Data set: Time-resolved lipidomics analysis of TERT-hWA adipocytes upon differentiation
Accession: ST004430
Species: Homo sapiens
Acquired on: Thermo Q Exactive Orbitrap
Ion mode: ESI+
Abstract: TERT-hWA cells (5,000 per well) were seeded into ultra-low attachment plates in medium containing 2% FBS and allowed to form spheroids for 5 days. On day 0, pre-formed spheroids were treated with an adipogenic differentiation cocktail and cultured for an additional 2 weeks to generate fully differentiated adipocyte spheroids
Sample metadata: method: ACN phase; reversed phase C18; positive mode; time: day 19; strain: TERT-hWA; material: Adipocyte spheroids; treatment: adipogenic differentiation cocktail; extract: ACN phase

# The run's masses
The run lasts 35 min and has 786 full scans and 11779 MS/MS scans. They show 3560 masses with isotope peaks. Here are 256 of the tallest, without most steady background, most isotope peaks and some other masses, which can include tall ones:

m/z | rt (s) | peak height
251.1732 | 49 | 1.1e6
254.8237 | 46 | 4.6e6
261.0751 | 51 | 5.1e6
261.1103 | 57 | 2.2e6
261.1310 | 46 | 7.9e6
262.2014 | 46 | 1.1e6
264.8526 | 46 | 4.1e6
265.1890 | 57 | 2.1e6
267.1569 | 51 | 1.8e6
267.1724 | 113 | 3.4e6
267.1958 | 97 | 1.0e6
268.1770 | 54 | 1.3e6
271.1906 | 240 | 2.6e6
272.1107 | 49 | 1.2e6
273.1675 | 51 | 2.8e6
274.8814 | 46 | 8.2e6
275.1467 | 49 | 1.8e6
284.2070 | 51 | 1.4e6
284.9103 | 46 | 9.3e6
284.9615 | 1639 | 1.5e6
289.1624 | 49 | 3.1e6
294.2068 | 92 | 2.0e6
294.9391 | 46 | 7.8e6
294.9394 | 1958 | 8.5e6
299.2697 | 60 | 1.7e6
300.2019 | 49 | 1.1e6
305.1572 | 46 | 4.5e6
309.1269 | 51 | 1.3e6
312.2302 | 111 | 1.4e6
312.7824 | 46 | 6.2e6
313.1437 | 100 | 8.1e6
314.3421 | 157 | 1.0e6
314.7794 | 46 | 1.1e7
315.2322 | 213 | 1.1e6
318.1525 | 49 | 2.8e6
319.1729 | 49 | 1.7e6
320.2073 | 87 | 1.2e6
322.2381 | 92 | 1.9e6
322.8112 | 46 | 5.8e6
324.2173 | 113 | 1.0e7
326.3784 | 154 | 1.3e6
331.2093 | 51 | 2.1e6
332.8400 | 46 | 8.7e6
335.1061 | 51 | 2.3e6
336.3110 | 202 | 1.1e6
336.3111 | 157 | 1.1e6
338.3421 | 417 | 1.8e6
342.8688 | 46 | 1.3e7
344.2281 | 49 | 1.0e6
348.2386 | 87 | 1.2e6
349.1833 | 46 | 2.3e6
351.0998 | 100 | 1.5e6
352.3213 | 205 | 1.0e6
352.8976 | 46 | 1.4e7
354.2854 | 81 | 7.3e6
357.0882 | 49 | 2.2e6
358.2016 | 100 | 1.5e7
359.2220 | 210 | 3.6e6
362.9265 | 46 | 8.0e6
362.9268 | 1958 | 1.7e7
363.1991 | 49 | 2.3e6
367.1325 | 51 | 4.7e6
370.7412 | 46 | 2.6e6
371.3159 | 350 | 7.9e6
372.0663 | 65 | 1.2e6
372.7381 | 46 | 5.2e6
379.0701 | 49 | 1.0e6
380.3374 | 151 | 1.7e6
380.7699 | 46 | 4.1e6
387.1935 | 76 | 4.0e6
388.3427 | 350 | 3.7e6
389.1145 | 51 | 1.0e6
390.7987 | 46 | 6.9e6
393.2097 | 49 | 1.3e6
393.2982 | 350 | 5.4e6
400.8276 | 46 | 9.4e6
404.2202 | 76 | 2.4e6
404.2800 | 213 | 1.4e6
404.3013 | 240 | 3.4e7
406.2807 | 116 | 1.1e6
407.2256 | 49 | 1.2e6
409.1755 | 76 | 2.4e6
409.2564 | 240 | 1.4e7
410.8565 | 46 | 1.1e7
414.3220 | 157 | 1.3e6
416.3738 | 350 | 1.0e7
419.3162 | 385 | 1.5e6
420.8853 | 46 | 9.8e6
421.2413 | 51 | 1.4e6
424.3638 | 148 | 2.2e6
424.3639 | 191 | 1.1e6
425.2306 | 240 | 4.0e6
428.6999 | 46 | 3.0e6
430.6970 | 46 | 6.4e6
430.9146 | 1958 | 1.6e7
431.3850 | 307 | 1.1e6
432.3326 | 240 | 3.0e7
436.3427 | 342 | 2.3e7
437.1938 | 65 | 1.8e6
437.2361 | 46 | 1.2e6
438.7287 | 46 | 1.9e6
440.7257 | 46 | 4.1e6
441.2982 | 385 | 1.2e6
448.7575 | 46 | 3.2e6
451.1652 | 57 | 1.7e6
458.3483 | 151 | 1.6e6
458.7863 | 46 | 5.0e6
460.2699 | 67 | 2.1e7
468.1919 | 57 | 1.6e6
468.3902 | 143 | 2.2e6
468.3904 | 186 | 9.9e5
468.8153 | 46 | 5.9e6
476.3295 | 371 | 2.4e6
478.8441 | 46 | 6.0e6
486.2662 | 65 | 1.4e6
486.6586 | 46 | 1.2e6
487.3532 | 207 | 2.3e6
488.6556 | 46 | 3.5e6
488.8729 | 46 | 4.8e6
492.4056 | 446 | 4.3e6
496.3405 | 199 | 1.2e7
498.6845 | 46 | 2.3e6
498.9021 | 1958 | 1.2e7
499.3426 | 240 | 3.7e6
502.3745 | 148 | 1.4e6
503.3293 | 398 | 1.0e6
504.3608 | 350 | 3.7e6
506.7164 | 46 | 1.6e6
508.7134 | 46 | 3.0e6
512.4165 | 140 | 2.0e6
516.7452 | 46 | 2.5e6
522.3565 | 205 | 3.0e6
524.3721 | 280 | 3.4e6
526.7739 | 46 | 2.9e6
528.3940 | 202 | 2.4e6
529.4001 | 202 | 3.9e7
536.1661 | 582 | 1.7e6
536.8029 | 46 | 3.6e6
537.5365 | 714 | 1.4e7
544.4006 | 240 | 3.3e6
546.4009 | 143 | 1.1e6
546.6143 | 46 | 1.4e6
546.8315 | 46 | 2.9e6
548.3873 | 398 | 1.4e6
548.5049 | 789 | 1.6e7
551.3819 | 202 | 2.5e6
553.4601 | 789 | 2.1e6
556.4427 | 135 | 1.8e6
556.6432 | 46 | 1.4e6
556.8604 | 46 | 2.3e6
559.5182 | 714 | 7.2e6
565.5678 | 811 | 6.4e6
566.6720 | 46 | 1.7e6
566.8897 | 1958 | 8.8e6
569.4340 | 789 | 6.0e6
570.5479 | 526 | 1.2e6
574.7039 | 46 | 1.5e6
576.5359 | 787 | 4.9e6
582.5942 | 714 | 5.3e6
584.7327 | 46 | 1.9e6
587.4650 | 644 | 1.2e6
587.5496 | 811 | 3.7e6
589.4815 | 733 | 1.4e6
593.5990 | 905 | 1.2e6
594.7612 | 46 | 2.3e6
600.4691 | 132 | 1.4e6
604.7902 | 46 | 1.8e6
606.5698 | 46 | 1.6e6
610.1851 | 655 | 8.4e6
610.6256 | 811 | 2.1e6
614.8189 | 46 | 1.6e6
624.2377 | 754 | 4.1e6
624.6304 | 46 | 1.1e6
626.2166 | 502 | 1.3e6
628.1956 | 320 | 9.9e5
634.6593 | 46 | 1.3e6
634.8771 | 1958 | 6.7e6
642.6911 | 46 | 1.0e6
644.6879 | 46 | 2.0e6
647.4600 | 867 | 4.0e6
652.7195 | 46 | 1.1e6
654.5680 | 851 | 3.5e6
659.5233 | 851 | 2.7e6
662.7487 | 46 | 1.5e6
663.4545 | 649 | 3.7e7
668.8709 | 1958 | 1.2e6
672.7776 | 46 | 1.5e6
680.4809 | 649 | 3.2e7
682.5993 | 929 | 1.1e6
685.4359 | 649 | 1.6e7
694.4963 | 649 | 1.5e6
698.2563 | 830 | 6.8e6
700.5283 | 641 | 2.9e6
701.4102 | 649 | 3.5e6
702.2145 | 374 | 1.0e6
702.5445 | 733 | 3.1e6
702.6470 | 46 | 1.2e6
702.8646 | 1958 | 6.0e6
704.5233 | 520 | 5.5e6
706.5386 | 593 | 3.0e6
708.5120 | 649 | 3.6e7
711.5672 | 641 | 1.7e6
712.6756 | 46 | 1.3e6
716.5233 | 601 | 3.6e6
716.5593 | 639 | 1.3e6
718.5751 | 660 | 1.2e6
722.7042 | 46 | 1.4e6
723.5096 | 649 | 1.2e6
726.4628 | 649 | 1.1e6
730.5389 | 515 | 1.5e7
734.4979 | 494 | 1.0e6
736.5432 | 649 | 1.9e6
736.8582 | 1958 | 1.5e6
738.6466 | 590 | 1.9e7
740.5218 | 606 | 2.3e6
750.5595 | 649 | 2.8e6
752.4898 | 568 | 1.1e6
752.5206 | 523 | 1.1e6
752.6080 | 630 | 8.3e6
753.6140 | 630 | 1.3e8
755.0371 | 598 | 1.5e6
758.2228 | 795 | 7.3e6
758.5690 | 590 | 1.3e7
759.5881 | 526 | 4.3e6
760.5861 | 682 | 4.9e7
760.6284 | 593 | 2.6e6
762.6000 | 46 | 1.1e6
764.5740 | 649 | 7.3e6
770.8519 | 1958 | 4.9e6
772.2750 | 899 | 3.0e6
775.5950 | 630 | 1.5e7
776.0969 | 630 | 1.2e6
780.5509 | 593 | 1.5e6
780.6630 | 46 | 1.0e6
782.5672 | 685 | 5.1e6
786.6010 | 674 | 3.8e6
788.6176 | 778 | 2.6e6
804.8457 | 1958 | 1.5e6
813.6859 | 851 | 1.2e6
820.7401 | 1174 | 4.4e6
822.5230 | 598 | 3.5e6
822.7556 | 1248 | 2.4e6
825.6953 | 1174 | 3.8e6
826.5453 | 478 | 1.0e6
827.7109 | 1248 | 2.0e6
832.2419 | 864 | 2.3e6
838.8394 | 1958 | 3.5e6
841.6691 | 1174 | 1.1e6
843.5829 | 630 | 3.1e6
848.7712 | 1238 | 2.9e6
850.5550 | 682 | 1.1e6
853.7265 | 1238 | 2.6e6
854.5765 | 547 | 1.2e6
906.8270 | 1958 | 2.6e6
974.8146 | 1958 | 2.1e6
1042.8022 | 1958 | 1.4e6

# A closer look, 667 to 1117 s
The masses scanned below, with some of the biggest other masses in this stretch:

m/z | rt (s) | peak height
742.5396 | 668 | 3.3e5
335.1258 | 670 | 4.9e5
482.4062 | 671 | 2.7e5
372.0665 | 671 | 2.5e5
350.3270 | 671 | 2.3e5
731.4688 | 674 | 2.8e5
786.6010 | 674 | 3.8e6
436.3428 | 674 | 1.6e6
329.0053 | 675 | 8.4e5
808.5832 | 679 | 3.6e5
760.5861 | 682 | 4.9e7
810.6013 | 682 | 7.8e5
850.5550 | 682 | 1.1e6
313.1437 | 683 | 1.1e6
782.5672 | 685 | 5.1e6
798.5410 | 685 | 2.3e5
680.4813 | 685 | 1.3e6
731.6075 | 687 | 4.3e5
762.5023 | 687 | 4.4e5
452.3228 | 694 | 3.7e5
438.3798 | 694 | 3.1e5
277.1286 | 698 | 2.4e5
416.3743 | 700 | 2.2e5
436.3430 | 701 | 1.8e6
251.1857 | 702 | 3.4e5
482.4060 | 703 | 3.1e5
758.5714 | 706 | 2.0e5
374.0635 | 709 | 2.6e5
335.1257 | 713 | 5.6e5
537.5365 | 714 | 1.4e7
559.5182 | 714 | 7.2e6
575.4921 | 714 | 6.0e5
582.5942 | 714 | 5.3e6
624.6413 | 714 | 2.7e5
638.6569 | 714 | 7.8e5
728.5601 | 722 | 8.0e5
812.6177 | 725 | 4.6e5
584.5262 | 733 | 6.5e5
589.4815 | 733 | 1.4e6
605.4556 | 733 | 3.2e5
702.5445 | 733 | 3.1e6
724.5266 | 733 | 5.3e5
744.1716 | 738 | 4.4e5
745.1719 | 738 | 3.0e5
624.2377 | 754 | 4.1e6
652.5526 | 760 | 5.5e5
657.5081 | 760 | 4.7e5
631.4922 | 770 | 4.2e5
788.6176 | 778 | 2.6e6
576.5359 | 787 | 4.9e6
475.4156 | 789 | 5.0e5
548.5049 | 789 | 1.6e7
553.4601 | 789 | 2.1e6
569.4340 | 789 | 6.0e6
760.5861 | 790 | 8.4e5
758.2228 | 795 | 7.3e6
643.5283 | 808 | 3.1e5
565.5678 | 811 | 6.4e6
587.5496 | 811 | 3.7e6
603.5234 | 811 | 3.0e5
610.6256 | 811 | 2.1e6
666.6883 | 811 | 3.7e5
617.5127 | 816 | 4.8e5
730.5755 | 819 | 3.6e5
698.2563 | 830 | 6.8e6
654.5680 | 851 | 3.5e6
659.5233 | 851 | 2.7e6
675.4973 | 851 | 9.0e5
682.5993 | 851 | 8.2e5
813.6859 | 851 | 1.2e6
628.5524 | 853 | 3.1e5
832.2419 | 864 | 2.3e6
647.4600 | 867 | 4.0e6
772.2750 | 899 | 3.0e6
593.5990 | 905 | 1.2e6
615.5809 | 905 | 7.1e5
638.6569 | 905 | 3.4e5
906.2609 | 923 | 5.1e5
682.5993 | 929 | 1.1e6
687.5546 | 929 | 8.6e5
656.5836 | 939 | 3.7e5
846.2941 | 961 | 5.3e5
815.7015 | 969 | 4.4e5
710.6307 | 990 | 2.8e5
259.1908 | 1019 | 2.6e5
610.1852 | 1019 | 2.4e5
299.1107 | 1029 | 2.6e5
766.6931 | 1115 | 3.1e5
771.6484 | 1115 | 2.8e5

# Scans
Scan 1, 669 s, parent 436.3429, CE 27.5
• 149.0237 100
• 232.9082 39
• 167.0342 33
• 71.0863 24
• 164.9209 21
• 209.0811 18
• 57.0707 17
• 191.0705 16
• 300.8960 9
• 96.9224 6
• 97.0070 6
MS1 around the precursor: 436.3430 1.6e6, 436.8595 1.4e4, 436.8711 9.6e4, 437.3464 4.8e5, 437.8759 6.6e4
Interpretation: Fragment formulas: 209.0811 C11H13O4+, 167.0342 C8H7O4+, 149.0237 C8H5O3+, 71.0863 C5H11+. [M+NH4]+ of C26H42O4; a weak lead is Diisononyl phthalate, CC(C)CCCCCCOC(=O)c1ccccc1C(=O)OCCCCCCC(C)C or something close to it. Confidence 0.68. Class: Benzene and substituted derivatives.
Candidates for C26H42O4 [M+NH4]+, with the chance of each:
- Diisononyl phthalate, CC(C)CCCCCCOC(=O)c1ccccc1C(=O)OCCCCCCC(C)C, p=27%
- 3-O-pentadecyl 1-O-propyl benzene-1,3-dicarboxylate, CCCCCCCCCCCCCCCOC(=O)c1cccc(C(=O)OCCC)c1, p=3%
- Dinonyl phthalate, CCCCCCCCCOC(=O)c1ccccc1C(=O)OCCCCCCCCC, p=3%
- Octyl decyl phthalate, CCCCCCCCCCOC(=O)c1ccccc1C(=O)OCCCCCCCC, p=3%
- other, p=64%

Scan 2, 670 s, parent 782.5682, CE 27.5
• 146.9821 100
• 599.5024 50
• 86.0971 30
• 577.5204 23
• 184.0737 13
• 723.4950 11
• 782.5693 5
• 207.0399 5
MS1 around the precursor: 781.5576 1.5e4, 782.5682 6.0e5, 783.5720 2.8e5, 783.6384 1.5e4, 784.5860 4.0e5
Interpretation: Fragment formulas: 723.4950 C39H73NaO8P+, 599.5024 C37H68NaO4+, 577.5204 C37H69O4+, 207.0399 C5H13NaO5P+, 146.9821 C2H5NaO4P+, 86.0971 C5H12N+. Composition C42H82NNaO8P+; not identified further. Confidence 1.00.

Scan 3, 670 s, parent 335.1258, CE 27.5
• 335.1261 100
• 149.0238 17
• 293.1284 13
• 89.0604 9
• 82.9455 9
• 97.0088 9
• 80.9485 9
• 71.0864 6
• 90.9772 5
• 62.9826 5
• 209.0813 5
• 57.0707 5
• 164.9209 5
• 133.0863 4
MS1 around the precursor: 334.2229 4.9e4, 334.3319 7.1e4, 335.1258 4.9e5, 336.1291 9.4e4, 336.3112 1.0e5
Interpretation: Composition C19H20NaO4+; not identified further. This ion alone may not settle the call.

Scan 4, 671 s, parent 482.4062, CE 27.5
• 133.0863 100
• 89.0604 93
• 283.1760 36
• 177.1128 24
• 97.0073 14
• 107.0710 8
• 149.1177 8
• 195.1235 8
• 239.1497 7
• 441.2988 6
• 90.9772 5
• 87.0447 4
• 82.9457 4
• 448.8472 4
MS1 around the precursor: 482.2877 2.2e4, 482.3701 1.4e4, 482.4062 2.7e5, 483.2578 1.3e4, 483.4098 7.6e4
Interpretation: Fragments: 283.1760 C12H27O7+, 195.1235 C8H19O5+, 149.1177 C7H17O3+, 107.0710 C4H11O3+. C25H56NO7+; most likely C25H52O7 as [M+NH4]+. No structure assigned. Confidence 0.89.
Candidates for C25H52O7 [M+NH4]+, with the chance of each:
- CCCCCCCCCCCCCOCCOCCOCCOCCOCCOCCO, p=27%
- CCCCCCCCCCCC(C)OCCOCCOCCOCCOCCOCCO (in silico), p=8%
- other, p=65%

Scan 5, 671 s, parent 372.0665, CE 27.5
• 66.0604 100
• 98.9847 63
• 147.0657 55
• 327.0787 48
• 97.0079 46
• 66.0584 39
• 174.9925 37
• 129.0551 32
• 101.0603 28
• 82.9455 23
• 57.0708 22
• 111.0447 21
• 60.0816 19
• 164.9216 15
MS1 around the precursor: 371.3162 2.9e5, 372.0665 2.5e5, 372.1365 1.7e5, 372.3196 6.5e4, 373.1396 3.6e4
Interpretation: Fragments with one fitting formula: 147.0657 C6H11O4+, 129.0551 C6H9O3+, 111.0447 C6H7O2+, 101.0603 C5H9O2+. The spectrum may be mixed.

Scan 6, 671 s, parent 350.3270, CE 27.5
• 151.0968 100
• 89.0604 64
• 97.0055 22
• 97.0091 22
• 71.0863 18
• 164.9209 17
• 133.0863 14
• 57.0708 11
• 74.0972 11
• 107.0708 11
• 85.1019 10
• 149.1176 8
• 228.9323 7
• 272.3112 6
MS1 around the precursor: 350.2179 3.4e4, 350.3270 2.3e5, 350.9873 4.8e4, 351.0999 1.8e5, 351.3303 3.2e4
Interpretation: Fragment formulas: 151.0968 C6H15O4+, 71.0863 C5H11+, 57.0708 C4H9+. C19H44NO4+; most likely C19H40O4 as [M+NH4]+. No structure assigned. Confidence 0.90.
Candidates for C19H40O4 [M+NH4]+, with the chance of each:
- 2-[2-(2-tridecoxyethoxy)ethoxy]ethanol, CCCCCCCCCCCCCOCCOCCOCCO, p=49%
- 2-[2-(2-tridecan-2-yloxyethoxy)ethoxy]ethanol, CCCCCCCCCCCC(C)OCCOCCOCCO, p=5%
- other, p=46%

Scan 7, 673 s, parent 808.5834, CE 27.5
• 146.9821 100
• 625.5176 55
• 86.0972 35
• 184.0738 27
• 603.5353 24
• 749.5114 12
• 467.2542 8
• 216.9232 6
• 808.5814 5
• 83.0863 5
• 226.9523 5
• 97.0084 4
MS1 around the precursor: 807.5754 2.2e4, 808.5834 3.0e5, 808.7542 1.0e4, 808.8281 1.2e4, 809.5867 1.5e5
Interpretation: Precursor loses C3H9N to 749.5114. Fragments: 749.5114 C41H75NaO8P+, 146.9821 C2H5NaO4P+, 86.0972 C5H12N+. C44H84NNaO8P+; most likely C44H84NO8P as [M+Na]+. No structure assigned. Confidence 0.71.

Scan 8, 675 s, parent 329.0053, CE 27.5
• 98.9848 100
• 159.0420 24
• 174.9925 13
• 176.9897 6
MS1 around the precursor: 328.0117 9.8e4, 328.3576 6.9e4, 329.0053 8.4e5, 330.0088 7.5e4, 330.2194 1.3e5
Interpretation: Ion formula probably C9H19Cl3O4P+. What was isolated is the M+2 isotope of that ion.

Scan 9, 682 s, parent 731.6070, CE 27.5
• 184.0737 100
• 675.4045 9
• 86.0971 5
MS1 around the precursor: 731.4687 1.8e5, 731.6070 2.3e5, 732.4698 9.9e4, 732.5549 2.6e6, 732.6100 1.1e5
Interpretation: Assigned ions: 184.0737 C5H15NO4P+, 86.0971 C5H12N+. Composition C41H84N2O6P+; not identified further. Confidence 1.00.

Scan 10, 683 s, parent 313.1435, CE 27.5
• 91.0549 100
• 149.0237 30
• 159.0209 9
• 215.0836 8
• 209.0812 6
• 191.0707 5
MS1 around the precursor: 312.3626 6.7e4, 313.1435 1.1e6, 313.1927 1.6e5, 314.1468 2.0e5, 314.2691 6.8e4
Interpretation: Fragments: 209.0812 C11H13O4+, 149.0237 C8H5O3+, 91.0549 C7H7+. Likely Benzyl butyl phthalate, CCCCOC(=O)c1ccccc1C(=O)OCc1ccccc1 or a close isomer (C19H20O4, [M+H]+). Confidence 0.83.

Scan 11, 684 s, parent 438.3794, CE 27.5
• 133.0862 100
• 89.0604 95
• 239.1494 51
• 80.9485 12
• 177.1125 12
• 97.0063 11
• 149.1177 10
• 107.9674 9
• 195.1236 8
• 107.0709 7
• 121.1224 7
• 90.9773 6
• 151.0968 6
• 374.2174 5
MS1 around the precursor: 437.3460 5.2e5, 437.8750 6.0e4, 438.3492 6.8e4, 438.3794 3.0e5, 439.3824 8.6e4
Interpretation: Peaks explained: 239.1494 C10H23O6+, 195.1236 C8H19O5+, 151.0968 C6H15O4+, 149.1177 C7H17O3+, 107.0709 C4H11O3+. C23H52NO6+; most likely C23H48O6 as [M+NH4]+. No structure assigned. Confidence 0.86. Class: Organooxygen compounds.
Candidates for C23H48O6 [M+NH4]+, with the chance of each:
- 2-[2-[2-[2-(2-tridecoxyethoxy)ethoxy]ethoxy]ethoxy]ethanol, CCCCCCCCCCCCCOCCOCCOCCOCCOCCO, p=13%
- CCCCCCCCCCCC(C)OCCOCCOCCOCCOCCO (in silico), p=8%
- CCCCCCCC(CCCCC)OCCOCCOCCOCCOCCO, p=3%
- other, p=76%

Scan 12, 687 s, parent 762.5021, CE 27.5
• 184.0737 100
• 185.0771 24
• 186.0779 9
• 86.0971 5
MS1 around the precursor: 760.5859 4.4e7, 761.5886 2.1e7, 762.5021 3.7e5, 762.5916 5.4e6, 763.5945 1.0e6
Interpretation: Ion formula probably C41H74NNaO8P+. Confidence 0.78. Class: Glycerophospholipids. The spectrum may be mixed.

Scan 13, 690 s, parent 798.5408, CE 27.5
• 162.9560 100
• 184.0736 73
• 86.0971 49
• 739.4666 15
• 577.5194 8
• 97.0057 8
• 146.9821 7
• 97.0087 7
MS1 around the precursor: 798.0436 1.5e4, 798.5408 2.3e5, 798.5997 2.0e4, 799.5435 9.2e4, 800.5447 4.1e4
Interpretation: This mass peaks at the same time as that of scan 2, and together they fit one molecule, C42H82NO8P, as [M+Na]+ there and [M+K]+ here. So this ion is probably C42H82KNO8P+.

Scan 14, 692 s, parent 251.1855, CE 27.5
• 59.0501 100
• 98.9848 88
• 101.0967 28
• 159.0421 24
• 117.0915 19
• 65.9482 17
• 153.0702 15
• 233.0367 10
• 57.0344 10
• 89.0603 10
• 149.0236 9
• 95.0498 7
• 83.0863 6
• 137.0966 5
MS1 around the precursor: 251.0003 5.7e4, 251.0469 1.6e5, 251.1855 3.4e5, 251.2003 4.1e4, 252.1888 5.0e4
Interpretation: Assigned product ions: 117.0915 C6H13O2+, 101.0967 C6H13O+, 59.0501 C3H7O+. C12H27O5+; most likely C12H26O5 as [M+H]+. No structure assigned. The spectrum may be mixed.

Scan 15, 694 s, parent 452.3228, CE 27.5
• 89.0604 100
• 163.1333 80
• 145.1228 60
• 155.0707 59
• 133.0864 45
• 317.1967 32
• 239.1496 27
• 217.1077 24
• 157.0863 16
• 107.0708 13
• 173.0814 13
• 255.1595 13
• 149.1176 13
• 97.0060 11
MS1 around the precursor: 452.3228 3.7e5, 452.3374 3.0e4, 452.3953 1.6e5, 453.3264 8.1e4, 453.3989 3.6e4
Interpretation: Peaks explained: 163.1333 C8H19O3+, 145.1228 C8H17O2+, 89.0604 C4H9O2+. [M+NH4]+ of C22H42O8, probably Bis[2-(2-butoxyethoxy)ethyl] hexandioate, CCCCOCCOCCOC(=O)CCCCC(=O)OCCOCCOCCCC. Confidence 0.72.
Candidates for C22H42O8 [M+NH4]+, with the chance of each:
- Bis[2-(2-butoxyethoxy)ethyl] hexandioate, CCCCOCCOCCOC(=O)CCCCC(=O)OCCOCCOCCCC, p=72%
- other, p=28%

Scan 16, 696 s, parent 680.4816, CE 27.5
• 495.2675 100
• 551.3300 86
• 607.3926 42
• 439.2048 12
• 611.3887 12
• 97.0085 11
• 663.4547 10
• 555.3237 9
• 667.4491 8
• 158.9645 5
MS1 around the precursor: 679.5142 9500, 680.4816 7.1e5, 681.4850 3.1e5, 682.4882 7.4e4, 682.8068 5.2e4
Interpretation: Fragments: 551.3300 C34H48O4P+, 495.2675 C30H40O4P+. [M+NH4]+ of C42H63O4P; best candidate, uncertain: Tris(2,4-di-tert-butylphenyl)phosphate, CC(C)(C)c1ccc(OP(=O)(Oc2ccc(C(C)(C)C)cc2C(C)(C)C)Oc2ccc(C(C)(C)C)cc2C(C)(C)C)c(C(C)(C)C)c1. Confidence 0.64.
Candidates for C42H63O4P [M+NH4]+, with the chance of each:
- Tris(2,4-di-tert-butylphenyl)phosphate, CC(C)(C)c1ccc(OP(=O)(Oc2ccc(C(C)(C)C)cc2C(C)(C)C)Oc2ccc(C(C)(C)C)cc2C(C)(C)C)c(C(C)(C)C)c1, p=64%
- other, p=36%

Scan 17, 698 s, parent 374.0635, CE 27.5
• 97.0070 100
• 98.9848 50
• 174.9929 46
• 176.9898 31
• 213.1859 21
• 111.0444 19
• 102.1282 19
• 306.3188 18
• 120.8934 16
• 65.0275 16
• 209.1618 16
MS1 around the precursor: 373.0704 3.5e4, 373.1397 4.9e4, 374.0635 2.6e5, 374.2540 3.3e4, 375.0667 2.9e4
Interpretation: Likely inorganic or metal-containing ion. This scan alone may not settle the call. Confidence 0.78.

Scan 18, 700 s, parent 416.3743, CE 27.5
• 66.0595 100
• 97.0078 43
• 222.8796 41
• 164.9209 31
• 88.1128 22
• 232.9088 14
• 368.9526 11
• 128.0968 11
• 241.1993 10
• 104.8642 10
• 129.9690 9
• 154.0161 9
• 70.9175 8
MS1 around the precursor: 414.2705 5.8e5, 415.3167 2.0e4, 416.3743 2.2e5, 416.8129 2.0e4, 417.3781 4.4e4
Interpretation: Ion formula probably C24H50NO4+. This scan alone may not settle the call. Some main peaks are unassigned, so the spectrum may be mixed.

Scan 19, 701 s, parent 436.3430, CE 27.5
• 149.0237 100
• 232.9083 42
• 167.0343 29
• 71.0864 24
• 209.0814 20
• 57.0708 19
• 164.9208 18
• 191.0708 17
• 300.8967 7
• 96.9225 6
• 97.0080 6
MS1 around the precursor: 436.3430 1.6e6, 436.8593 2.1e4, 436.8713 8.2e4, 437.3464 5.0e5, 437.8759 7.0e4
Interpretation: Assigned product ions: 167.0343 C8H7O4+, 149.0237 C8H5O3+. [M+NH4]+ of C26H42O4; a weak lead is Diisononyl phthalate, CC(C)CCCCCCOC(=O)c1ccccc1C(=O)OCCCCCCC(C)C or something close to it. Confidence 0.68.
Candidates for C26H42O4 [M+NH4]+, with the chance of each:
- Diisononyl phthalate, CC(C)CCCCCCOC(=O)c1ccccc1C(=O)OCCCCCCC(C)C, p=27%
- 3-O-pentadecyl 1-O-propyl benzene-1,3-dicarboxylate, CCCCCCCCCCCCCCCOC(=O)c1cccc(C(=O)OCCC)c1, p=3%
- Dinonyl phthalate, CCCCCCCCCOC(=O)c1ccccc1C(=O)OCCCCCCCCC, p=3%
- Octyl decyl phthalate, CCCCCCCCCCOC(=O)c1ccccc1C(=O)OCCCCCCCC, p=3%
- other, p=64%

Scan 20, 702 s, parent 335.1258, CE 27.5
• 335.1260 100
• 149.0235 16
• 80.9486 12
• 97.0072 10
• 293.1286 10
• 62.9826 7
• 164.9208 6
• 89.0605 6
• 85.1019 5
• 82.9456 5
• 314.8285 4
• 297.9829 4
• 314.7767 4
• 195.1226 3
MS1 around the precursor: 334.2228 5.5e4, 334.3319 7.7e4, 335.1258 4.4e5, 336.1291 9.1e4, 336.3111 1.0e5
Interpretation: Composition C19H20NaO4+; not identified further. This ion alone may not settle the call.

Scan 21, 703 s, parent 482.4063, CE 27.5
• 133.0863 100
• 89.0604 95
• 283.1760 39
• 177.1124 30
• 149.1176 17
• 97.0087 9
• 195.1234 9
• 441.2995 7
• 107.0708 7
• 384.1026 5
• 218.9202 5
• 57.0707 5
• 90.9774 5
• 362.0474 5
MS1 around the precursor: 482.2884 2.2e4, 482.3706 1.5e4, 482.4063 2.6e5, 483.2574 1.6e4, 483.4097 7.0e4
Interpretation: Fragments: 283.1760 C12H27O7+, 195.1234 C8H19O5+, 149.1176 C7H17O3+, 107.0708 C4H11O3+, 57.0707 C4H9+. C25H56NO7+; most likely C25H52O7 as [M+NH4]+. No structure assigned. Confidence 0.89.
Candidates for C25H52O7 [M+NH4]+, with the chance of each:
- CCCCCCCCCCCCCOCCOCCOCCOCCOCCOCCO, p=27%
- CCCCCCCCCCCC(C)OCCOCCOCCOCCOCCOCCO (in silico), p=8%
- other, p=65%

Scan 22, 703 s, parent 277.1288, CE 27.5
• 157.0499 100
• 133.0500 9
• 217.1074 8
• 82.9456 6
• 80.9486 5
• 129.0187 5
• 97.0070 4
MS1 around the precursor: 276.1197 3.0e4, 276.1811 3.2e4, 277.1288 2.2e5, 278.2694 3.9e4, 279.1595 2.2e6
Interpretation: Fragments: 157.0499 C7H9O4+, 133.0500 C5H9O4+. [M+H]+ of C12H20O7, probably Triethyl citrate, CCOC(=O)CC(O)(CC(=O)OCC)C(=O)OCC. Confidence 0.88.
Candidates for C12H20O7 [M+H]+, with the chance of each:
- Triethyl citrate, CCOC(=O)CC(O)(CC(=O)OCC)C(=O)OCC, p=88%
- other, p=12%

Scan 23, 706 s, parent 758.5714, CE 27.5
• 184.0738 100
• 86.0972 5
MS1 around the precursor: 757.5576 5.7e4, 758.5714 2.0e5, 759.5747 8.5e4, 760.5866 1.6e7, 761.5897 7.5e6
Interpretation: Assigned ions: 184.0738 C5H15NO4P+, 86.0972 C5H12N+. [M+H]+ of PC 34:2, C42H80NO8P (rule-based lipid annotation). Sum composition; the individual chains are not resolved.

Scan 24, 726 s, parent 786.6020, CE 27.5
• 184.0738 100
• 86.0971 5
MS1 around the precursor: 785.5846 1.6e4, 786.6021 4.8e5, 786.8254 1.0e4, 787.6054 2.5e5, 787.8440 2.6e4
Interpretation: This mass peaks at the same time as that of scan 7, and together they fit one molecule, C44H84NO8P, as [M+Na]+ there and [M+H]+ here. Assigned product ions: 184.0738 C5H15NO4P+, 86.0971 C5H12N+. phosphatidylcholine; PC 36:2; C44H84NO8P; [M+H]+. Sum composition; the individual chains are not resolved.

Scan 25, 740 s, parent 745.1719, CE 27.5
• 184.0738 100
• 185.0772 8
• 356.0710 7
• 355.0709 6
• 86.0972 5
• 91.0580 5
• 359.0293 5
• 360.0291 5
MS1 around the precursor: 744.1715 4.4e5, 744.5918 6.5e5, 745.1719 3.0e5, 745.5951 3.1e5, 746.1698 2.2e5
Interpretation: Fragments with one fitting formula: 86.0972 C5H12N+. The spectrum may be mixed.

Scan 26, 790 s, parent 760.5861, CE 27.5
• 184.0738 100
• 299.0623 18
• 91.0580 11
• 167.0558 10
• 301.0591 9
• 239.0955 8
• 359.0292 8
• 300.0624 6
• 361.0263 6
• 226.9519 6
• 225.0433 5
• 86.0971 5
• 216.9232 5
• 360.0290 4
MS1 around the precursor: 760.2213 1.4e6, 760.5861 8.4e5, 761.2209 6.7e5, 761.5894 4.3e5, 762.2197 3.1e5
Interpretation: Assigned ions: 184.0738 C5H15NO4P+, 86.0971 C5H12N+. Lipid PC 34:1 (C42H82NO8P, [M+H]+); chains and positions are not fixed. Confidence 0.98.

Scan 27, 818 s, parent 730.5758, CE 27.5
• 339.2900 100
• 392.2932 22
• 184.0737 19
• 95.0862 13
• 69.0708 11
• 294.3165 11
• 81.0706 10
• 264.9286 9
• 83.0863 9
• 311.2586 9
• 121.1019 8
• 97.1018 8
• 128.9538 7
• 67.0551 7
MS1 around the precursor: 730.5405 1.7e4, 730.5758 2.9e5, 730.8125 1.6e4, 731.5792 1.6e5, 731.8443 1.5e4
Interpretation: Fragment formulas: 392.2932 C20H43NO4P+, 339.2900 C21H39O3+, 184.0737 C5H15NO4P+. Composition C41H81NO7P+; not identified further. Confidence 1.00.

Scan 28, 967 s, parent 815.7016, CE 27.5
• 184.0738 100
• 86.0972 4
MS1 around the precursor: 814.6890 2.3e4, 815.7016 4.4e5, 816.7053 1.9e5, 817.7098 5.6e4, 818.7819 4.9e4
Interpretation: Fragment formulas: 184.0738 C5H15NO4P+, 86.0972 C5H12N+. Lipid SM 42:1;O2 (C47H95N2O6P, [M+H]+); chains and positions are not fixed. Confidence 0.92.

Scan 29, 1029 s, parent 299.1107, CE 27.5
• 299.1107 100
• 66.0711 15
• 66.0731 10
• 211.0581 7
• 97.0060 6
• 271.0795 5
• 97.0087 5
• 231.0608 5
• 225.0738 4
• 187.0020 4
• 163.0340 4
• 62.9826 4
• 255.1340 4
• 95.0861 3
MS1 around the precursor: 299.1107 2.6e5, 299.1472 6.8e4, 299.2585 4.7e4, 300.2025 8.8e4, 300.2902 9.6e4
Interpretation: Precursor loses C2H4 to 271.0795. Composition C12H20NaO7+; not identified further. This scan alone may not settle the call.

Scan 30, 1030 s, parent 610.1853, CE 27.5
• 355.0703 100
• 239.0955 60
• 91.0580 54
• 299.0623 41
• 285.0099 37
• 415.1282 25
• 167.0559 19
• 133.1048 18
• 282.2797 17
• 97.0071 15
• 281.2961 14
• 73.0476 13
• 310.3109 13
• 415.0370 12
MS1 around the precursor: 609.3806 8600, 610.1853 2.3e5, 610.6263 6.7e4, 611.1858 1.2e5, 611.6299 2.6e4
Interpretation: Likely siloxane background ion. Confidence 0.95.

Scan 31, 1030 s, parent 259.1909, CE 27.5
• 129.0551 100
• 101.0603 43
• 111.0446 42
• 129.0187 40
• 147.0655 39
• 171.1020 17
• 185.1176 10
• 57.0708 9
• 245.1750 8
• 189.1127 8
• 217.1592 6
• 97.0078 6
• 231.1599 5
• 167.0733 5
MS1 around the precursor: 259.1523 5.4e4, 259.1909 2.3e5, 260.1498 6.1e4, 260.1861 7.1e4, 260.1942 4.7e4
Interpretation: Assigned ions: 185.1176 C10H17O3+, 171.1020 C9H15O3+, 147.0655 C6H11O4+, 129.0551 C6H9O3+, 111.0446 C6H7O2+, 101.0603 C5H9O2+. C14H27O4+; most likely C14H26O4 as [M+H]+. No structure assigned. Confidence 1.00.

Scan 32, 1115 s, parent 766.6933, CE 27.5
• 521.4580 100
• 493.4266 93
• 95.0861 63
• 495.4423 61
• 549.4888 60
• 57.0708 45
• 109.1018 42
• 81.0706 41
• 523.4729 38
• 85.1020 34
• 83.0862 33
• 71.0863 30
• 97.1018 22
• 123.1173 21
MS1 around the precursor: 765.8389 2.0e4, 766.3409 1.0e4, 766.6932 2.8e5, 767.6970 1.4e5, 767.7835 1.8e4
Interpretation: Peaks explained: 521.4580 C33H61O4+, 493.4266 C31H57O4+, 95.0861 C7H11+. Composition C47H92NO6+; not identified further. Confidence 1.00. Class: Glycerolipids.

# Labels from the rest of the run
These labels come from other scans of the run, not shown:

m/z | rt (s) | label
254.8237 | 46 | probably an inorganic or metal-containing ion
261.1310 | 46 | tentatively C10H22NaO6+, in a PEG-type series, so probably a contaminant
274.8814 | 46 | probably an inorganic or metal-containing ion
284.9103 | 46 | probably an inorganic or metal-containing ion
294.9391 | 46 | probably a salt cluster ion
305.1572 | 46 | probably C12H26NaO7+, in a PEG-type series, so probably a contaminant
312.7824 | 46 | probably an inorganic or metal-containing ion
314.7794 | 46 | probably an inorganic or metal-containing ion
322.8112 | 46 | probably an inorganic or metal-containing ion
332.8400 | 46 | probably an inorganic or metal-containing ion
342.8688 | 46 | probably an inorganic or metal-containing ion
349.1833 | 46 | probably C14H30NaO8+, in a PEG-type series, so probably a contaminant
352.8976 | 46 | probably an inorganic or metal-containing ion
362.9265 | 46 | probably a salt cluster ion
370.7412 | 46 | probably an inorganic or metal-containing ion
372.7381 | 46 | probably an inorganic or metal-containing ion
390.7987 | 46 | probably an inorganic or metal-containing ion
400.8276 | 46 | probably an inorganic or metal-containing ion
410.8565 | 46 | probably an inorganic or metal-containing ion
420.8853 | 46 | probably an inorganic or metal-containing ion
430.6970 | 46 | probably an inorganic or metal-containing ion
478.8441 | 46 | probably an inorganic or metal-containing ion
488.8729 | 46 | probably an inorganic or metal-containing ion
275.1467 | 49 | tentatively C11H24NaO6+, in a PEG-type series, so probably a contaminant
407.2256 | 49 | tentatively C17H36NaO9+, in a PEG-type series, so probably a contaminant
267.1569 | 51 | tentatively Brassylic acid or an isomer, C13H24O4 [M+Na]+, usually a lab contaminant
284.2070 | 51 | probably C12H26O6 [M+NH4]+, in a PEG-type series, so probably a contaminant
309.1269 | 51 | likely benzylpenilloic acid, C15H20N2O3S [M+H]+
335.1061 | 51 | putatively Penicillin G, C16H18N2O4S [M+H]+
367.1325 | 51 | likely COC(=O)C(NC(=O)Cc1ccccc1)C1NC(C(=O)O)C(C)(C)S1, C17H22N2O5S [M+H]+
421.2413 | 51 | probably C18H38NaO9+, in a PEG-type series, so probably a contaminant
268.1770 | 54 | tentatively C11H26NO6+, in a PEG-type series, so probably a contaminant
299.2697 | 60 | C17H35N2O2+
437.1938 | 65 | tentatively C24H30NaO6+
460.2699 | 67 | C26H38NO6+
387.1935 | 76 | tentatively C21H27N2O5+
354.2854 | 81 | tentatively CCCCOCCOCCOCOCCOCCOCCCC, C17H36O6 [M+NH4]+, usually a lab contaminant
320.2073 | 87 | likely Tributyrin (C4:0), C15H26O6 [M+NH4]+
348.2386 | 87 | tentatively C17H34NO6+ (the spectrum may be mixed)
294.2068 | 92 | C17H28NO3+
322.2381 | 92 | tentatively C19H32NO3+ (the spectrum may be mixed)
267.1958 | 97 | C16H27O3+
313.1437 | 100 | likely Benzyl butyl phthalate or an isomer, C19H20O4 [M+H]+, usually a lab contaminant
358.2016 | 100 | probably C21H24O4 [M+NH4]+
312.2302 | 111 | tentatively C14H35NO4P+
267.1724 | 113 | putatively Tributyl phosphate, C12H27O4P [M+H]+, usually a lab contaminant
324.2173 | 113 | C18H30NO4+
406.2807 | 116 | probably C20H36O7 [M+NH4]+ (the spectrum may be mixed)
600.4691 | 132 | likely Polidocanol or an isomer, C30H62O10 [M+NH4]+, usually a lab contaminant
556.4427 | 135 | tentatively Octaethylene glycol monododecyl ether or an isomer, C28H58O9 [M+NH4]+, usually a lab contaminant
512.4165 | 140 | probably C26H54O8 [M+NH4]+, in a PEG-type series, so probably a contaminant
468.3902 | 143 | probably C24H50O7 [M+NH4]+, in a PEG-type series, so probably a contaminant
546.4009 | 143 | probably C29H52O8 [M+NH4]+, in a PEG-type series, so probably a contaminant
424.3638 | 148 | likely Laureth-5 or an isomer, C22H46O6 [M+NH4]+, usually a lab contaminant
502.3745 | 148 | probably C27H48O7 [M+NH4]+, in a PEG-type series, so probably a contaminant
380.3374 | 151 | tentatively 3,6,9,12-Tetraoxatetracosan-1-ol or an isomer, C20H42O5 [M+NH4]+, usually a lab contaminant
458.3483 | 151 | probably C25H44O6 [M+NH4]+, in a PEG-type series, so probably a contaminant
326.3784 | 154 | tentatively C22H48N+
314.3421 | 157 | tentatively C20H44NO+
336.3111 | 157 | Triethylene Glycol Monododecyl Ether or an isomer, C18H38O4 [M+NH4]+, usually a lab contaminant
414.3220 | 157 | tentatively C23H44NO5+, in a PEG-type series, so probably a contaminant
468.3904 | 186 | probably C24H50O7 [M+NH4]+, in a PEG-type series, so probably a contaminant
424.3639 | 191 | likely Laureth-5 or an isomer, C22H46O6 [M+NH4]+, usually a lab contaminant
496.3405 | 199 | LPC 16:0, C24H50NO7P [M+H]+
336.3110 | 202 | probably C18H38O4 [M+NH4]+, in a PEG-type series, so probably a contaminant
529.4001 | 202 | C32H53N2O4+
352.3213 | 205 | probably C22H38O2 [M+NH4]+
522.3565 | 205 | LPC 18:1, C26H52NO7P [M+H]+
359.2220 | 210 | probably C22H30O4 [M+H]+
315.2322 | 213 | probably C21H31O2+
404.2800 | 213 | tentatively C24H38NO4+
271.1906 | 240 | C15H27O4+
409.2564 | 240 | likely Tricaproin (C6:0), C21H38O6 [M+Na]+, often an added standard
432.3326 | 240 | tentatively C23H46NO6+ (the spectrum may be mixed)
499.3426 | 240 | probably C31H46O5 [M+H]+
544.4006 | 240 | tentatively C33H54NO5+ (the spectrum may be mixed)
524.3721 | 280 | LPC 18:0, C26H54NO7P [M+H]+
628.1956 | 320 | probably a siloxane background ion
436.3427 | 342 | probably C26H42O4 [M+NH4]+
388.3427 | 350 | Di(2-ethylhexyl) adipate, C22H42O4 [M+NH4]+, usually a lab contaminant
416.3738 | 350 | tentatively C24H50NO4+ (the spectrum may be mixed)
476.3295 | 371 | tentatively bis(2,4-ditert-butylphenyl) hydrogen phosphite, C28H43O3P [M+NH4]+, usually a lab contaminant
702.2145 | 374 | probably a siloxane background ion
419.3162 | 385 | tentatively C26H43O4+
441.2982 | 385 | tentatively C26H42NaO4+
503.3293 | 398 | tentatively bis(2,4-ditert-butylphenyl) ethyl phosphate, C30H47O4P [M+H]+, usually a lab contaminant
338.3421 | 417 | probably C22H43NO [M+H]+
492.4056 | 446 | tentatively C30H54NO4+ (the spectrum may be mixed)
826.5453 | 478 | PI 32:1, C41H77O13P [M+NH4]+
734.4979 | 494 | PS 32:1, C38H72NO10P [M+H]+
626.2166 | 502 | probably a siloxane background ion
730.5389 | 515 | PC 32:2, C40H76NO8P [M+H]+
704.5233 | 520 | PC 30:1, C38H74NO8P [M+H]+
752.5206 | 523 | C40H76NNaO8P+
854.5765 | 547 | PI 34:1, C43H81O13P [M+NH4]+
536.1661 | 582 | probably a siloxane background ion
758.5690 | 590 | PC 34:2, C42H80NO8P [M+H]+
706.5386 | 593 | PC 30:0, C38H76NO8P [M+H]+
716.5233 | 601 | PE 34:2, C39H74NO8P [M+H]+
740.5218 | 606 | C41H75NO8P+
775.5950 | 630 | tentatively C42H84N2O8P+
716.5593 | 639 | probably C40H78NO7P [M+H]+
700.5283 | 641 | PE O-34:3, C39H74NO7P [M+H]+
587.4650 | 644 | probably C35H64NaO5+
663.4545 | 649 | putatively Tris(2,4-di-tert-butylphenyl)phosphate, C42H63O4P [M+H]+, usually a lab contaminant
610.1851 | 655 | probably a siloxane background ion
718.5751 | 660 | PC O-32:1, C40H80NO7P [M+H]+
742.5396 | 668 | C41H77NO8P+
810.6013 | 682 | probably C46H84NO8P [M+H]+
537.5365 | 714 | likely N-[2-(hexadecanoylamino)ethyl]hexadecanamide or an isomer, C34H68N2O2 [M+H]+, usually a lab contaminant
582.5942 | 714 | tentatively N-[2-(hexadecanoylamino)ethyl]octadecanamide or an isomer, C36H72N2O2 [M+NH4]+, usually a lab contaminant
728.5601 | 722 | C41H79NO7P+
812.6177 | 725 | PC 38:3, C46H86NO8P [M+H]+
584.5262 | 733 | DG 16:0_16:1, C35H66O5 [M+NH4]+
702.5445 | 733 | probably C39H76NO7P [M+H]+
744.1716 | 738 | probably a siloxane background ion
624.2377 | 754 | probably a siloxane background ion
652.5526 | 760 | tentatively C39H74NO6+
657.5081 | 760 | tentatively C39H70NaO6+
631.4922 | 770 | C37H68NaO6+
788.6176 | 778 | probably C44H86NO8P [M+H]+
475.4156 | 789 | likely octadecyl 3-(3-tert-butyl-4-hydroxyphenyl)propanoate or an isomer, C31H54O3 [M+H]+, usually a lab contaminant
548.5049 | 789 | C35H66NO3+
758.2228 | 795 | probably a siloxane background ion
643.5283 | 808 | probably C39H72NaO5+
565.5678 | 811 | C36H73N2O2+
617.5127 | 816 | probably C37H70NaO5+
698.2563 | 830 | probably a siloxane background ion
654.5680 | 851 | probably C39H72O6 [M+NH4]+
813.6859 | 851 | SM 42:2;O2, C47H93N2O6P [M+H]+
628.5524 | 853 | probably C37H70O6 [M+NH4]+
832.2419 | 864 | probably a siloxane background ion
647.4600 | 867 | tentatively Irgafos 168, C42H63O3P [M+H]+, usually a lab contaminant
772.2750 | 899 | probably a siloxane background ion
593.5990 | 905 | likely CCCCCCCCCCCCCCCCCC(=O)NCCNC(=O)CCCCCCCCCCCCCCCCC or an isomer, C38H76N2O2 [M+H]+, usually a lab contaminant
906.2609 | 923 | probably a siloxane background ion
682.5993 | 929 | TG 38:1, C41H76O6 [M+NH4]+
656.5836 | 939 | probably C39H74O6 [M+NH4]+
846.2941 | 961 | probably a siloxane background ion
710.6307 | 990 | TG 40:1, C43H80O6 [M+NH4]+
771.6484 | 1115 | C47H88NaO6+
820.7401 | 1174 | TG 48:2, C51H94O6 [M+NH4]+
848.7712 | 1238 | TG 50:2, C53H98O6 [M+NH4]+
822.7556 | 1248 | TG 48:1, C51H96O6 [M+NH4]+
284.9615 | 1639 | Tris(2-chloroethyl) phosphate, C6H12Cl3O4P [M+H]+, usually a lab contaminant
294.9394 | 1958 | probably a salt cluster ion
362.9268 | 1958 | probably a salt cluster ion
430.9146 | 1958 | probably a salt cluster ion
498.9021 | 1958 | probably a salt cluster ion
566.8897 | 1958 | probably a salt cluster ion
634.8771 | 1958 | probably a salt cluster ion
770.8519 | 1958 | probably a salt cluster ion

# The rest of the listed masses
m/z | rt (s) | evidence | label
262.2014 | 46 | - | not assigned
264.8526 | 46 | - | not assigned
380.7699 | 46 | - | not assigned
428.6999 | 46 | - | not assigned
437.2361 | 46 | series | likely a PEG-type polymer or detergent, one of a series with steps of C2H4O
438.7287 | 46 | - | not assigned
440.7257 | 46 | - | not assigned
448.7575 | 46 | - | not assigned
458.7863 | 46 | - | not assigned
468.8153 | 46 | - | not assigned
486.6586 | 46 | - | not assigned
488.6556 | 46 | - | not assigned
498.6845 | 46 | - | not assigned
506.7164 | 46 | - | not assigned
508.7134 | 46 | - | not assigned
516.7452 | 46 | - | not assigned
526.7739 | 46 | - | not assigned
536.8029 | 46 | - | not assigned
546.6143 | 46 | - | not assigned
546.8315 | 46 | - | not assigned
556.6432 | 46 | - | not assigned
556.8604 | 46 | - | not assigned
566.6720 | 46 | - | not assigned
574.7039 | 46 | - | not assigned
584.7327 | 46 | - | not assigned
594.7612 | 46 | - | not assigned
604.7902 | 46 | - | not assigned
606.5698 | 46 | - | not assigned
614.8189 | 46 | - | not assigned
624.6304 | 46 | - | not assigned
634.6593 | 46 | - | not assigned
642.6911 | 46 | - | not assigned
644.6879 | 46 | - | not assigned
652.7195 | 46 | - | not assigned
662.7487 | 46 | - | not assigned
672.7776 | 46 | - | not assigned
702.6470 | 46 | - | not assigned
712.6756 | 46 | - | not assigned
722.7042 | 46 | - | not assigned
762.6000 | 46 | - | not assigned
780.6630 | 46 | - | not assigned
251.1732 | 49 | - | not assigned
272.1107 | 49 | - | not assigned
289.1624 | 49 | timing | probably [M+Na]+ of the molecule that gives 284.2070 (C12H26O6), in a PEG-type series, so probably a contaminant
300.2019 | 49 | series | likely a PEG-type polymer or detergent, one of a series with steps of C2H4O
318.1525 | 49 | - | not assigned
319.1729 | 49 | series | likely a PEG-type polymer or detergent, one of a series with steps of C2H4O
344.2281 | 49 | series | likely a PEG-type polymer or detergent, one of a series with steps of C2H4O
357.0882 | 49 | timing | probably [M+Na]+ of the molecule that gives 335.1061 (putatively Penicillin G)
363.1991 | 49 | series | likely a PEG-type polymer or detergent, one of a series with steps of C2H4O
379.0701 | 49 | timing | probably [M+2Na-H]+ of the molecule that gives 335.1061 (putatively Penicillin G)
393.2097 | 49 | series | likely a PEG-type polymer or detergent, one of a series with steps of C2H4O
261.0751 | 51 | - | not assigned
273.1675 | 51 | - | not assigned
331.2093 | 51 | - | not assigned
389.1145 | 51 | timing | probably [M+Na]+ of the molecule that gives 367.1325 (C17H22N2O5S)
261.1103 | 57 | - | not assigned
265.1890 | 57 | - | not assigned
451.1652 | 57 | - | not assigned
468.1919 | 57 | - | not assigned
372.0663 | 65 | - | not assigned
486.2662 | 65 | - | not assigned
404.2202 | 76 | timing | probably [M+NH4]+ of the molecule that gives 387.1935 (tentatively C21H26N2O5)
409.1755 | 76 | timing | probably [M+Na]+ of the molecule that gives 387.1935 (tentatively C21H26N2O5)
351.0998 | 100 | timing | probably [M+K]+ of the molecule that gives 313.1437 (likely Benzyl butyl phthalate or an isomer), usually a lab contaminant
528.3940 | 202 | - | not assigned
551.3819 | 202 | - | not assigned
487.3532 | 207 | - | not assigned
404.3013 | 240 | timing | probably [M+NH4]+ of the molecule that gives 409.2564 (likely Tricaproin (C6:0)), often an added standard
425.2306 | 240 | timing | probably [M+K]+ of the molecule that gives 409.2564 (likely Tricaproin (C6:0)), often an added standard
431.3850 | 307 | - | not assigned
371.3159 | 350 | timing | probably [M+H]+ of the molecule that gives 388.3427 (Di(2-ethylhexyl) adipate), usually a lab contaminant
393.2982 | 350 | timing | probably [M+Na]+ of the molecule that gives 388.3427 (Di(2-ethylhexyl) adipate), usually a lab contaminant
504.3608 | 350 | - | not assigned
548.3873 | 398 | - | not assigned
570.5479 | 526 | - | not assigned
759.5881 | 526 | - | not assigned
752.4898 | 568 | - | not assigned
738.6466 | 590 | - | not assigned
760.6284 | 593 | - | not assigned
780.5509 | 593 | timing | probably [M+Na]+ of the molecule that gives 758.5690 (PC 34:2)
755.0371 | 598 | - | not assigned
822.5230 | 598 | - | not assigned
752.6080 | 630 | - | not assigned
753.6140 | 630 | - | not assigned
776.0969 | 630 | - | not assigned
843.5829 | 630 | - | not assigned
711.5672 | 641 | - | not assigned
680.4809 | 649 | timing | probably [M+NH4]+ of the molecule that gives 663.4545 (putatively Tris(2,4-di-tert-butylphenyl)phosphate), usually a lab contaminant
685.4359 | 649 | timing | probably [M+Na]+ of the molecule that gives 663.4545 (putatively Tris(2,4-di-tert-butylphenyl)phosphate), usually a lab contaminant
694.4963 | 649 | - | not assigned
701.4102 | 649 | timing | probably [M+K]+ of the molecule that gives 663.4545 (putatively Tris(2,4-di-tert-butylphenyl)phosphate), usually a lab contaminant
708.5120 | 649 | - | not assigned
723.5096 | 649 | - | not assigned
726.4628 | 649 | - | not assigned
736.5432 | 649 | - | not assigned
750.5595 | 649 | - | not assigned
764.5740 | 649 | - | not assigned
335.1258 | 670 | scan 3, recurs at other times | probably C19H20NaO4+ (perhaps background, or a peak's tail)
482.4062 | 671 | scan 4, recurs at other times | probably C25H52O7 [M+NH4]+ (perhaps background, or a peak's tail)
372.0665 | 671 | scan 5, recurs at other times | not assigned (perhaps background, or a peak's tail)
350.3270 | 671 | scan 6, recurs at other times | probably C19H40O4 [M+NH4]+ (perhaps background, or a peak's tail)
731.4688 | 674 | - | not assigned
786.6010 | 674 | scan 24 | PC 36:2, C44H84NO8P [M+H]+
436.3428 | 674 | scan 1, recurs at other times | tentatively Diisononyl phthalate or an isomer, C26H42O4 [M+NH4]+, usually a lab contaminant (perhaps background, or a peak's tail)
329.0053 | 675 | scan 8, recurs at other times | perhaps an isotope peak of C9H19Cl3O4P+ (perhaps background, or a peak's tail)
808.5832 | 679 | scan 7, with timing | probably [M+Na]+ of the molecule that gives 786.6010 (PC 36:2)
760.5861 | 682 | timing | probably [M+H]+ of the molecule that gives 798.5410 (C42H82NO8P)
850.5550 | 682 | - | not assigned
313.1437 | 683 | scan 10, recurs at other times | likely Benzyl butyl phthalate or an isomer, C19H20O4 [M+H]+, usually a lab contaminant (perhaps background, or a peak's tail)
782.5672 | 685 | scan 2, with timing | probably [M+Na]+ of the molecule that gives 798.5410 (C42H82NO8P)
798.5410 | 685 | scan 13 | probably C42H82NO8P [M+K]+
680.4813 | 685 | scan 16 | tentatively Tris(2,4-di-tert-butylphenyl)phosphate, C42H63O4P [M+NH4]+, usually a lab contaminant
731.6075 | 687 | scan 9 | C41H84N2O6P+
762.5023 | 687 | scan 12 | tentatively C41H74NNaO8P+ (the spectrum may be mixed)
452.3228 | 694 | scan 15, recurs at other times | likely Bis[2-(2-butoxyethoxy)ethyl] hexandioate, C22H42O8 [M+NH4]+, usually a lab contaminant (perhaps background, or a peak's tail)
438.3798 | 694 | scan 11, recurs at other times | probably C23H48O6 [M+NH4]+ (perhaps background, or a peak's tail)
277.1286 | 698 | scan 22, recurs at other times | likely Triethyl citrate, C12H20O7 [M+H]+, usually a lab contaminant (perhaps background, or a peak's tail)
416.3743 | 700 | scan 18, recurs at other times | tentatively C24H50NO4+ (the spectrum may be mixed) (perhaps background, or a peak's tail)
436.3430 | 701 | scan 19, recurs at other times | tentatively Diisononyl phthalate or an isomer, C26H42O4 [M+NH4]+, usually a lab contaminant (perhaps background, or a peak's tail)
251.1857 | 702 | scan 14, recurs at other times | probably C12H26O5 [M+H]+ (the spectrum may be mixed) (perhaps background, or a peak's tail)
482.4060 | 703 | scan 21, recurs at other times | probably C25H52O7 [M+NH4]+ (perhaps background, or a peak's tail)
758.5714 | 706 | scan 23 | PC 34:2, C42H80NO8P [M+H]+
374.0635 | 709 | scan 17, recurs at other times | probably an inorganic or metal-containing ion (perhaps background, or a peak's tail)
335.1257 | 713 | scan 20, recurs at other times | probably C19H20NaO4+ (perhaps background, or a peak's tail)
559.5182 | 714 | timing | probably [M+Na]+ of the molecule that gives 537.5365 (likely N-[2-(hexadecanoylamino)ethyl]hexadecanamide or an isomer), usually a lab contaminant
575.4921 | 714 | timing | probably [M+K]+ of the molecule that gives 537.5365 (likely N-[2-(hexadecanoylamino)ethyl]hexadecanamide or an isomer), usually a lab contaminant
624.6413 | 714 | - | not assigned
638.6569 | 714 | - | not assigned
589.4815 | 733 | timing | probably [M+Na]+ of the molecule that gives 584.5262 (DG 16:0_16:1)
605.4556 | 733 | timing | probably [M+K]+ of the molecule that gives 584.5262 (DG 16:0_16:1)
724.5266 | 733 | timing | probably [M+Na]+ of the molecule that gives 702.5445 (C39H76NO7P)
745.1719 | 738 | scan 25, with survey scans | probably an isotope peak of 744.1716
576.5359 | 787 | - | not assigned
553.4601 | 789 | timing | probably [M+Na]+ of the molecule that gives 548.5049 (C35H62O3)
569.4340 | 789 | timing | probably [M+K]+ of the molecule that gives 548.5049 (C35H62O3)
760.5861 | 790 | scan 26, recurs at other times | PC 34:1, C42H82NO8P [M+H]+ (perhaps background, or a peak's tail)
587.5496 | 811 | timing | probably [M+Na]+ of the molecule that gives 565.5678 (C36H72N2O2)
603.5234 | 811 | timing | probably [M+K]+ of the molecule that gives 565.5678 (C36H72N2O2)
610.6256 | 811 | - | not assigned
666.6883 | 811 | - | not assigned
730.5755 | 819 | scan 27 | C41H81NO7P+
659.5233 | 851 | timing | probably [M+Na]+ of the molecule that gives 654.5680 (C39H72O6)
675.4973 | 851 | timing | probably [M+K]+ of the molecule that gives 654.5680 (C39H72O6)
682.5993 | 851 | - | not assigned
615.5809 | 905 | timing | probably [M+Na]+ of the molecule that gives 593.5990 (C38H76N2O2), usually a lab contaminant
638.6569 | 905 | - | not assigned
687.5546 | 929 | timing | probably [M+Na]+ of the molecule that gives 682.5993 (TG 38:1)
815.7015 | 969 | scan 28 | SM 42:1;O2, C47H95N2O6P [M+H]+
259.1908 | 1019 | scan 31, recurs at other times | probably C14H26O4 [M+H]+ (perhaps background, or a peak's tail)
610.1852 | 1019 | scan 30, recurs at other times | probably a siloxane background ion (perhaps background, or a peak's tail)
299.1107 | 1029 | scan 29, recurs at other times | probably C12H20NaO7+ (perhaps background, or a peak's tail)
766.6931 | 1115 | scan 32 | C47H92NO6+
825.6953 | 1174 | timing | probably [M+Na]+ of the molecule that gives 820.7401 (TG 48:2)
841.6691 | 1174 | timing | probably [M+K]+ of the molecule that gives 820.7401 (TG 48:2)
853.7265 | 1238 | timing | probably [M+Na]+ of the molecule that gives 848.7712 (TG 50:2)
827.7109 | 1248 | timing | probably [M+Na]+ of the molecule that gives 822.7556 (TG 48:1)
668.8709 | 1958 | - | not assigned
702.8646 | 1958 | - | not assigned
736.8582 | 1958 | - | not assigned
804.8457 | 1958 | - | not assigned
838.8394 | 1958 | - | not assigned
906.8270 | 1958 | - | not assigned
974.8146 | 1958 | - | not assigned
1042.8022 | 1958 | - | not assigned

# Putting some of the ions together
- At 51 s, 2 masses probably come from one molecule, likely COC(=O)C(NC(=O)Cc1ccccc1)C1NC(C(=O)O)C(C)(C)S1 (C17H22N2O5S): 367.1325 [M+H]+ and 389.1145 [M+Na]+.
- At 51 s, 3 masses probably come from one molecule, putatively Penicillin G (C16H18N2O4S): 335.1061 [M+H]+, 357.0882 [M+Na]+ and 379.0701 [M+2Na-H]+.
- At 51 s, 2 masses probably come from one molecule, C12H26O6, in a PEG-type series, so probably a contaminant: 284.2070 [M+NH4]+ and 289.1624 [M+Na]+.
- At 76 s, 3 masses probably come from one molecule, C21H26N2O5: 387.1935 [M+H]+, 409.1755 [M+Na]+ and 404.2202 [M+NH4]+.
- At 100 s, 2 masses probably come from one molecule, likely Benzyl butyl phthalate or an isomer (C19H20O4), usually a lab contaminant: 313.1437 [M+H]+ and 351.0998 [M+K]+.
- At 240 s, 3 masses probably come from one molecule, likely Tricaproin (C6:0) (C21H38O6), often an added standard: 409.2564 [M+Na]+, 404.3013 [M+NH4]+ and 425.2306 [M+K]+.
- At 350 s, 3 masses probably come from one molecule, Di(2-ethylhexyl) adipate (C22H42O4), usually a lab contaminant: 388.3427 [M+NH4]+, 371.3159 [M+H]+ and 393.2982 [M+Na]+.
- At 590 s, 2 masses probably come from one molecule, PC 34:2 (C42H80NO8P): 758.5690 [M+H]+ and 780.5509 [M+Na]+.
- At 649 s, 4 masses probably come from one molecule, putatively Tris(2,4-di-tert-butylphenyl)phosphate (C42H63O4P), usually a lab contaminant: 663.4545 [M+H]+, 685.4359 [M+Na]+, 680.4809 [M+NH4]+ and 701.4102 [M+K]+.
- At 674 s, 2 masses probably come from one molecule, PC 36:2 (C44H84NO8P): 786.6010 [M+H]+ and 808.5832 [M+Na]+.
- At 685 s, 3 masses probably come from one molecule, C42H82NO8P: 798.5410 [M+K]+, 760.5861 [M+H]+ and 782.5672 [M+Na]+.
- At 714 s, 3 masses probably come from one molecule, likely N-[2-(hexadecanoylamino)ethyl]hexadecanamide or an isomer (C34H68N2O2), usually a lab contaminant: 537.5365 [M+H]+, 559.5182 [M+Na]+ and 575.4921 [M+K]+.
- At 733 s, 3 masses probably come from one molecule, DG 16:0_16:1 (C35H66O5): 584.5262 [M+NH4]+, 589.4815 [M+Na]+ and 605.4556 [M+K]+.
- At 733 s, 2 masses probably come from one molecule, C39H76NO7P: 702.5445 [M+H]+ and 724.5266 [M+Na]+.
- At 789 s, 3 masses probably come from one molecule, C35H62O3: 548.5049 [M+NH4]+, 553.4601 [M+Na]+ and 569.4340 [M+K]+.
- At 811 s, 3 masses probably come from one molecule, C36H72N2O2: 565.5678 [M+H]+, 587.5496 [M+Na]+ and 603.5234 [M+K]+.
- At 851 s, 3 masses probably come from one molecule, C39H72O6: 654.5680 [M+NH4]+, 659.5233 [M+Na]+ and 675.4973 [M+K]+.
- At 905 s, 2 masses probably come from one molecule, likely CCCCCCCCCCCCCCCCCC(=O)NCCNC(=O)CCCCCCCCCCCCCCCCC or an isomer (C38H76N2O2), usually a lab contaminant: 593.5990 [M+H]+ and 615.5809 [M+Na]+.
- At 929 s, 2 masses probably come from one molecule, TG 38:1 (C41H76O6): 682.5993 [M+NH4]+ and 687.5546 [M+Na]+.
- At 1174 s, 3 masses probably come from one molecule, TG 48:2 (C51H94O6): 820.7401 [M+NH4]+, 825.6953 [M+Na]+ and 841.6691 [M+K]+.
- At 1238 s, 2 masses probably come from one molecule, TG 50:2 (C53H98O6): 848.7712 [M+NH4]+ and 853.7265 [M+Na]+.
- At 1248 s, 2 masses probably come from one molecule, TG 48:1 (C51H96O6): 822.7556 [M+NH4]+ and 827.7109 [M+Na]+.